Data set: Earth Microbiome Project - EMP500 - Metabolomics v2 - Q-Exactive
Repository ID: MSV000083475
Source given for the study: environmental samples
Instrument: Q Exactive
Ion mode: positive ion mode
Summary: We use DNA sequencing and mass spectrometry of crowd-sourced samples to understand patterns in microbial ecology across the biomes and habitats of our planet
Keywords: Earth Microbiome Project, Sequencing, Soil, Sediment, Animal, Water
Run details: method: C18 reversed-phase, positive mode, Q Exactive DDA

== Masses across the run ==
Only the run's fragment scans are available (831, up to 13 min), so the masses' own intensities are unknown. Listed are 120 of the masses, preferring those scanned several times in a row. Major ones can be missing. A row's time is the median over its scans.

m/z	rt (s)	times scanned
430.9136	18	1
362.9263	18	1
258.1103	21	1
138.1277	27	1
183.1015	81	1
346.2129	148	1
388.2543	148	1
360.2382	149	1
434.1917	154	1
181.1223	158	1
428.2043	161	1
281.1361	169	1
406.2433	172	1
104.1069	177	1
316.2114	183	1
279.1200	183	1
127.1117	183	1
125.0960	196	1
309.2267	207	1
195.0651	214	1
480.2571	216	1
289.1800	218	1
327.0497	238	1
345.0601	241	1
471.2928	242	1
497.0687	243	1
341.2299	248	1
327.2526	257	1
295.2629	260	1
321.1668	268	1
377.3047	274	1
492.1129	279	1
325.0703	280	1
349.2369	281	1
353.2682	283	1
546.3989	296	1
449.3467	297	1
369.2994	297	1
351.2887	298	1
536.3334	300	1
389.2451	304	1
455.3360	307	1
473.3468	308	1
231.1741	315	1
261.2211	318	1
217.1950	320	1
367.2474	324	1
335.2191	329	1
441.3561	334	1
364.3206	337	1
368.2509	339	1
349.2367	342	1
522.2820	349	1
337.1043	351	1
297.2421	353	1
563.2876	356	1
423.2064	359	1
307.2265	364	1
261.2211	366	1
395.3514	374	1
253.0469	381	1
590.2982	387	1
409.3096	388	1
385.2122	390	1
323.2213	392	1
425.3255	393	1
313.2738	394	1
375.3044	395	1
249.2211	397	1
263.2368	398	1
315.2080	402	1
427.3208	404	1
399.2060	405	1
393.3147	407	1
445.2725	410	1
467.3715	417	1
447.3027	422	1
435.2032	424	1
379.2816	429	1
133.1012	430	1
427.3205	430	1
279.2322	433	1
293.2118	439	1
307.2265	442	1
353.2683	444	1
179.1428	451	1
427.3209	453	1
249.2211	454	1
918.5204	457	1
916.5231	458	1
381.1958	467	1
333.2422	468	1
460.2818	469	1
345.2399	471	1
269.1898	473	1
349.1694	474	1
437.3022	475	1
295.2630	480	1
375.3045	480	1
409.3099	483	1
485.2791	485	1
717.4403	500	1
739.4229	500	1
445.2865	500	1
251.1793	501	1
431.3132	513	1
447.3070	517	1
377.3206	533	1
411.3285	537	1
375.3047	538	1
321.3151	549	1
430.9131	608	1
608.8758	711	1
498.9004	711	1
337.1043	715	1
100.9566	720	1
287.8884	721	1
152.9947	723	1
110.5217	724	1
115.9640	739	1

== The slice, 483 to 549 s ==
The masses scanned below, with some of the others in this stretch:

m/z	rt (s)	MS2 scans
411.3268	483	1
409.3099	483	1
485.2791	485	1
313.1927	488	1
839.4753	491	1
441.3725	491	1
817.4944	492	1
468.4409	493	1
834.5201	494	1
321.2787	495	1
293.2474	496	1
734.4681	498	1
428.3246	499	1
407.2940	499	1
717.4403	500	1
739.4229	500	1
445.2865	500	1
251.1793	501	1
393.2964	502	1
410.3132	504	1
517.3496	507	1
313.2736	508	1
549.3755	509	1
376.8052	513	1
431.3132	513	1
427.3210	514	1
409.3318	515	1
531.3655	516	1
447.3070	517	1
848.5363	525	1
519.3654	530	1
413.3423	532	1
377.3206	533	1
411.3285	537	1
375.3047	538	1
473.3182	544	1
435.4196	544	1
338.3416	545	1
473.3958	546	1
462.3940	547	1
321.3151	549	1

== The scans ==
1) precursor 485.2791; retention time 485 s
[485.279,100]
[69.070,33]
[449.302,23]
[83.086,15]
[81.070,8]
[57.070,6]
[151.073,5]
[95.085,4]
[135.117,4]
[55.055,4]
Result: C28H43ClNaO3+; most likely C28H43ClO3 as [M+Na]+. No structure assigned. Confidence 0.96. Likely class: Steroids and steroid derivatives.
Annotated peaks: 55.055: C4H7+; 57.070: C4H9+; 69.070: C5H9+; 81.070: C6H9+; 83.086: C6H11+; 95.085: C7H11+; 151.073: C7H12NaO2+; 449.302: C28H42NaO3+ (loss of HCl); 485.279: C28H43ClNaO3+ precursor
Candidates for C28H43ClO3 [M+Na]+, with the chance of each: Yonarasterol G, CC(C)C(C)C=CC(C)C1CCC2C3CC(Cl)C4(O)CC=CC(=O)C4(C)C3C(O)CC12C (19%); something else (81%)

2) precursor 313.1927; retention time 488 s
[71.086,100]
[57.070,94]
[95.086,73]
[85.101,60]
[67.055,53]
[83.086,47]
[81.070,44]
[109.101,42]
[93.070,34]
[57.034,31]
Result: Small ions: 109.101 C8H13+, 95.086 C7H11+, 93.070 C7H9+, 85.101 C6H13+, 83.086 C6H11+, 81.070 C6H9+, 71.086 C5H11+, 67.055 C5H7+, 57.070 C4H9+, 57.034 C3H5O+. Tentative formulas, best first: C17H30O3P+ 0.13.

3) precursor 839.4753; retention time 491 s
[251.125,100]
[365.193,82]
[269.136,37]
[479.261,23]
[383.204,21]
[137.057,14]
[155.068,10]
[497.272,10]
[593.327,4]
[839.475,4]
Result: C42H72NaO15+; most likely C42H72O15 as [M+Na]+. No structure assigned. Confidence 0.88.
Annotated peaks: 137.057: C6H10NaO2+; 155.068: C6H12NaO3+; 251.125: C12H20NaO4+; 269.136: C12H22NaO5+; 365.193: C18H30NaO6+; 383.204: C18H32NaO7+; 479.261: C24H40NaO8+; 497.272: C24H42NaO9+; 593.327: C30H50NaO10+; 839.475: C42H72NaO15+ precursor

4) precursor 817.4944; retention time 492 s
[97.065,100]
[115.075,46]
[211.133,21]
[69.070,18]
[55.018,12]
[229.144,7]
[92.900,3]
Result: Comes out with scan 3, and the two masses fit one molecule, C42H72O15, as [M+Na]+ there and [M+H]+ here. The ion is then C42H73O15+.
Annotated peaks: 55.018: C3H3O+; 69.070: C5H9+; 97.065: C6H9O+; 115.075: C6H11O2+; 211.133: C12H19O3+; 229.144: C12H21O4+

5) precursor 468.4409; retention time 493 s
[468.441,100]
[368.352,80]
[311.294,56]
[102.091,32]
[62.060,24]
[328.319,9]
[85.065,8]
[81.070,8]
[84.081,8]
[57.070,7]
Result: [M+H]+ of C29H57NO3; probably CCCCCCCCCCCCCCCCCC(=O)OCCN1C(C)(C)CC(O)CC1(C)C or a near isomer. Confidence 0.72. Likely class: Fatty Acyls.
Annotated peaks: 57.070: C4H9+; 62.060: C2H8NO+; 81.070: C6H9+; 84.081: C5H10N+; 85.065: C5H9O+; 102.091: C5H12NO+; 311.294: C20H39O2+; 368.352: C23H46NO2+; 468.441: C29H58NO3+ precursor

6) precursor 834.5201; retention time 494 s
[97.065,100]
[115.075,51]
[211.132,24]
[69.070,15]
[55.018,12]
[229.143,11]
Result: Elutes with scan 3, and together they fit one molecule, C42H72O15, as [M+Na]+ there and [M+NH4]+ here. The ion is then C42H76NO15+.
Annotated peaks: 55.018: C3H3O+; 69.070: C5H9+; 97.065: C6H9O+; 115.075: C6H11O2+; 211.132: C12H19O3+; 229.143: C12H21O4+

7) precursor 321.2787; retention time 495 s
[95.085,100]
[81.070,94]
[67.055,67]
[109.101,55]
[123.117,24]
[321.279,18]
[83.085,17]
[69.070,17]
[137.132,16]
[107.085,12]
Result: A weak lead: FA 20:2;O methyl ester, C21H38O3, [M+H-H2O]+. Confidence 0.84.
Annotated peaks: 67.055: C5H7+; 69.070: C5H9+; 81.070: C6H9+; 83.085: C6H11+; 95.085: C7H11+; 107.085: C8H11+; 109.101: C8H13+; 137.132: C10H17+; 321.279: C21H37O2+ precursor

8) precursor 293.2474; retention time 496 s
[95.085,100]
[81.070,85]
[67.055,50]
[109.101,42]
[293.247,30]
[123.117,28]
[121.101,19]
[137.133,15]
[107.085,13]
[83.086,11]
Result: A weak lead: FA 18:3 methyl ester, C19H32O2, [M+H]+. Confidence 0.59.
Annotated peaks: 67.055: C5H7+; 81.070: C6H9+; 83.086: C6H11+; 95.085: C7H11+; 107.085: C8H11+; 109.101: C8H13+; 137.133: C10H17+; 293.247: C19H33O2+ precursor

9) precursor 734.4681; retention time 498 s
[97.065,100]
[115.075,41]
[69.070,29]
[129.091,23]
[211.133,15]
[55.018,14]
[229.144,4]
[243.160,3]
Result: C37H68NO13+; most likely C37H64O13 as [M+NH4]+. No structure assigned. Confidence 0.94.
Annotated peaks: 55.018: C3H3O+; 69.070: C5H9+; 97.065: C6H9O+; 115.075: C6H11O2+; 129.091: C7H13O2+; 211.133: C12H19O3+; 229.144: C12H21O4+

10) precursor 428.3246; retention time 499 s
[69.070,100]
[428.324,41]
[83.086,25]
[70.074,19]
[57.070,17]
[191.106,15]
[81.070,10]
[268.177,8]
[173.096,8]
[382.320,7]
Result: Tentative composition C28H43O3+. What was isolated is the M+1 isotope of that ion. Confidence 0.70.

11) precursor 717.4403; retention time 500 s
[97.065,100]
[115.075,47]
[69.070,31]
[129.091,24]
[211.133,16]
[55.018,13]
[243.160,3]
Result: Comes out with scan 9, and together they fit one molecule, C37H64O13, as [M+NH4]+ there and [M+H]+ here. So this ion is probably C37H65O13+.
Annotated peaks: 55.018: C3H3O+; 69.070: C5H9+; 97.065: C6H9O+; 115.075: C6H11O2+; 129.091: C7H13O2+; 211.133: C12H19O3+
Candidates for C37H64O13 [M+H]+, with the chance of each: COC(=O)CCCCCOC(=O)CCCCCOC(=O)CCCCCOC(=O)CCCCCOC(=O)CCCCCOC(=O)CCCCCO (in silico) (7%); CCC(C)C(=O)OCCOC(=O)CCCCCOC(=O)CCCCCOC(=O)CCCCCOC(=O)CCCCCOC(=O)CCCCCO (6%); something else (87%)

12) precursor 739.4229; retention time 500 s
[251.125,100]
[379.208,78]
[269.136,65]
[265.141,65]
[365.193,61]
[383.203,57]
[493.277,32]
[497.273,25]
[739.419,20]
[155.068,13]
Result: Appears at about the same time as scan 9, and the two masses fit one molecule, C37H64O13, as [M+NH4]+ there and [M+Na]+ here. That would make the ion C37H64NaO13+.
Annotated peaks: 155.068: C6H12NaO3+; 251.125: C12H20NaO4+; 265.141: C13H22NaO4+; 269.136: C12H22NaO5+; 365.193: C18H30NaO6+; 379.208: C19H32NaO6+; 383.203: C18H32NaO7+; 493.277: C25H42NaO8+; 739.419: C37H64NaO13+ precursor

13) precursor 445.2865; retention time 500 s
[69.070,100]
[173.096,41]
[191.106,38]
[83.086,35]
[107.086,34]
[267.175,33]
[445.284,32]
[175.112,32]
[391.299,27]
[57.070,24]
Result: Small ions: 107.086 C8H11+, 83.086 C6H11+, 69.070 C5H9+, 57.070 C4H9+. Tentative formulas, best first: C27H42O3P+ 0.35; C28H42ClO2+ 0.10.

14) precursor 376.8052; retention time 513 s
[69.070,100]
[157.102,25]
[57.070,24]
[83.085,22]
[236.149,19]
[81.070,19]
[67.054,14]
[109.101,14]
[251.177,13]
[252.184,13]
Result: Small ions: 109.101 C8H13+, 83.085 C6H11+, 81.070 C6H9+, 69.070 C5H9+, 67.054 C5H7+, 57.070 C4H9+.

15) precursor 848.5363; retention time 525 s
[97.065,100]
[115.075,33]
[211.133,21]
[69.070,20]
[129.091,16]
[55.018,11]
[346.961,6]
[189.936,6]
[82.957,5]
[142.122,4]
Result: Tentative composition C43H78NO15+. Confidence 0.64.
Annotated peaks: 55.018: C3H3O+; 69.070: C5H9+; 97.065: C6H9O+; 115.075: C6H11O2+; 129.091: C7H13O2+; 211.133: C12H19O3+
Candidates for C43H74O15 [M+NH4]+, with the chance of each: COC(=O)CCCCCOC(=O)CCCCCOC(=O)CCCCCOC(=O)CCCCCOC(=O)CCCCCOC(=O)CCCCCOC(=O)CCCCCO (in silico) (13%); COCCCCCC(=O)OCCCCCC(=O)OCCCCCC(=O)OCCCCCC(=O)OCCCCCC(=O)OCCCCCC(=O)OCCCCCC(=O)O (3%); something else (84%)

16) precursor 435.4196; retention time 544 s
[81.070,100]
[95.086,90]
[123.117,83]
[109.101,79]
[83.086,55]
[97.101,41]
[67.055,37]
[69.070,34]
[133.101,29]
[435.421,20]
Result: Composition C29H55O2+; not identified further. Confidence 0.96.
Annotated peaks: 67.055: C5H7+; 69.070: C5H9+; 81.070: C6H9+; 83.086: C6H11+; 95.086: C7H11+; 97.101: C7H13+; 109.101: C8H13+; 435.421: C29H55O2+ precursor

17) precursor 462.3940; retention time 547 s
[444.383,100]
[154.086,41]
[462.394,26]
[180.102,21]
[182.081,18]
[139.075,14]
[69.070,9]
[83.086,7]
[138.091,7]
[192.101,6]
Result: Composition C29H52NO3+; not identified further. Confidence 0.92.
Annotated peaks: 69.070: C5H9+; 83.086: C6H11+; 138.091: C8H12NO+; 139.075: C8H11O2+; 154.086: C8H12NO2+; 180.102: C10H14NO2+; 182.081: C9H12NO3+; 192.101: C11H14NO2+; 444.383: C29H50NO2+ (loss of H2O); 462.394: C29H52NO3+ precursor

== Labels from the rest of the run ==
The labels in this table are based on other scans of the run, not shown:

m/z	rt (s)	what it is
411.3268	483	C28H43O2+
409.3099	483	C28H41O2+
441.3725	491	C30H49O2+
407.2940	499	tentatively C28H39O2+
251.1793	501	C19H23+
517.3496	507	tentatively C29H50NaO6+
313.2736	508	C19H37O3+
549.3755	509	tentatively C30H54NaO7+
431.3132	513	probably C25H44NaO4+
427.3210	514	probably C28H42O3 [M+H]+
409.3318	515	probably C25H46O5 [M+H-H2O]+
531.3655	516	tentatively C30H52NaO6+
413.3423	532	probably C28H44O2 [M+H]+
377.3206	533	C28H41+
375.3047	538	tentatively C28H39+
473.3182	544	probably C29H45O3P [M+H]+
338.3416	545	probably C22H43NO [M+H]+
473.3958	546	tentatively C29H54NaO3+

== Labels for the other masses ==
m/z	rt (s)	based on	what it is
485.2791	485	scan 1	probably C28H43ClO3 [M+Na]+
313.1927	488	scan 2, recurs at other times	unknown (perhaps background, or a peak's tail)
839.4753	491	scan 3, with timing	probably [M+Na]+ of the molecule that gives 834.5201 (C42H72O15)
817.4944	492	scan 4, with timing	probably [M+H]+ of the molecule that gives 834.5201 (C42H72O15)
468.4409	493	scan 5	likely CCCCCCCCCCCCCCCCCC(=O)OCCN1C(C)(C)CC(O)CC1(C)C or an isomer, C29H57NO3 [M+H]+, usually a lab contaminant
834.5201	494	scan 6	probably C42H72O15 [M+NH4]+
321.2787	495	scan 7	tentatively FA 20:2;O methyl ester, C21H38O3 [M+H-H2O]+
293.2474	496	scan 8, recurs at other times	tentatively FA 18:3 methyl ester, C19H32O2 [M+H]+ (perhaps background, or a peak's tail)
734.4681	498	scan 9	probably C37H64O13 [M+NH4]+
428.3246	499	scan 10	perhaps an isotope peak of C28H43O3+
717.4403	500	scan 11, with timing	probably [M+H]+ of the molecule that gives 734.4681 (C37H64O13)
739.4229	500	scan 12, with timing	probably [M+Na]+ of the molecule that gives 734.4681 (C37H64O13)
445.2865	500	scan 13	unknown
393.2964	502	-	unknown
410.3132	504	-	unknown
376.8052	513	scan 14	unknown
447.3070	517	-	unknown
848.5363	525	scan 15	tentatively C43H78NO15+
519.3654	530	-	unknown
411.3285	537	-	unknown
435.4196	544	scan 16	C29H55O2+
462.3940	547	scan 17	C29H52NO3+
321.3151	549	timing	probably [M+H-NH3]+ of the molecule that gives 338.3416 (C22H43NO)

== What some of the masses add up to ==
- At 494 s, 3 masses probably come from one molecule, C42H72O15: 834.5201 [M+NH4]+, 817.4944 [M+H]+ and 839.4753 [M+Na]+.
- At 498 s, 3 masses probably come from one molecule, C37H64O13: 734.4681 [M+NH4]+, 717.4403 [M+H]+ and 739.4229 [M+Na]+.
- At 545 s, 2 masses probably come from one molecule, C22H43NO: 338.3416 [M+H]+ and 321.3151 [M+H-NH3]+.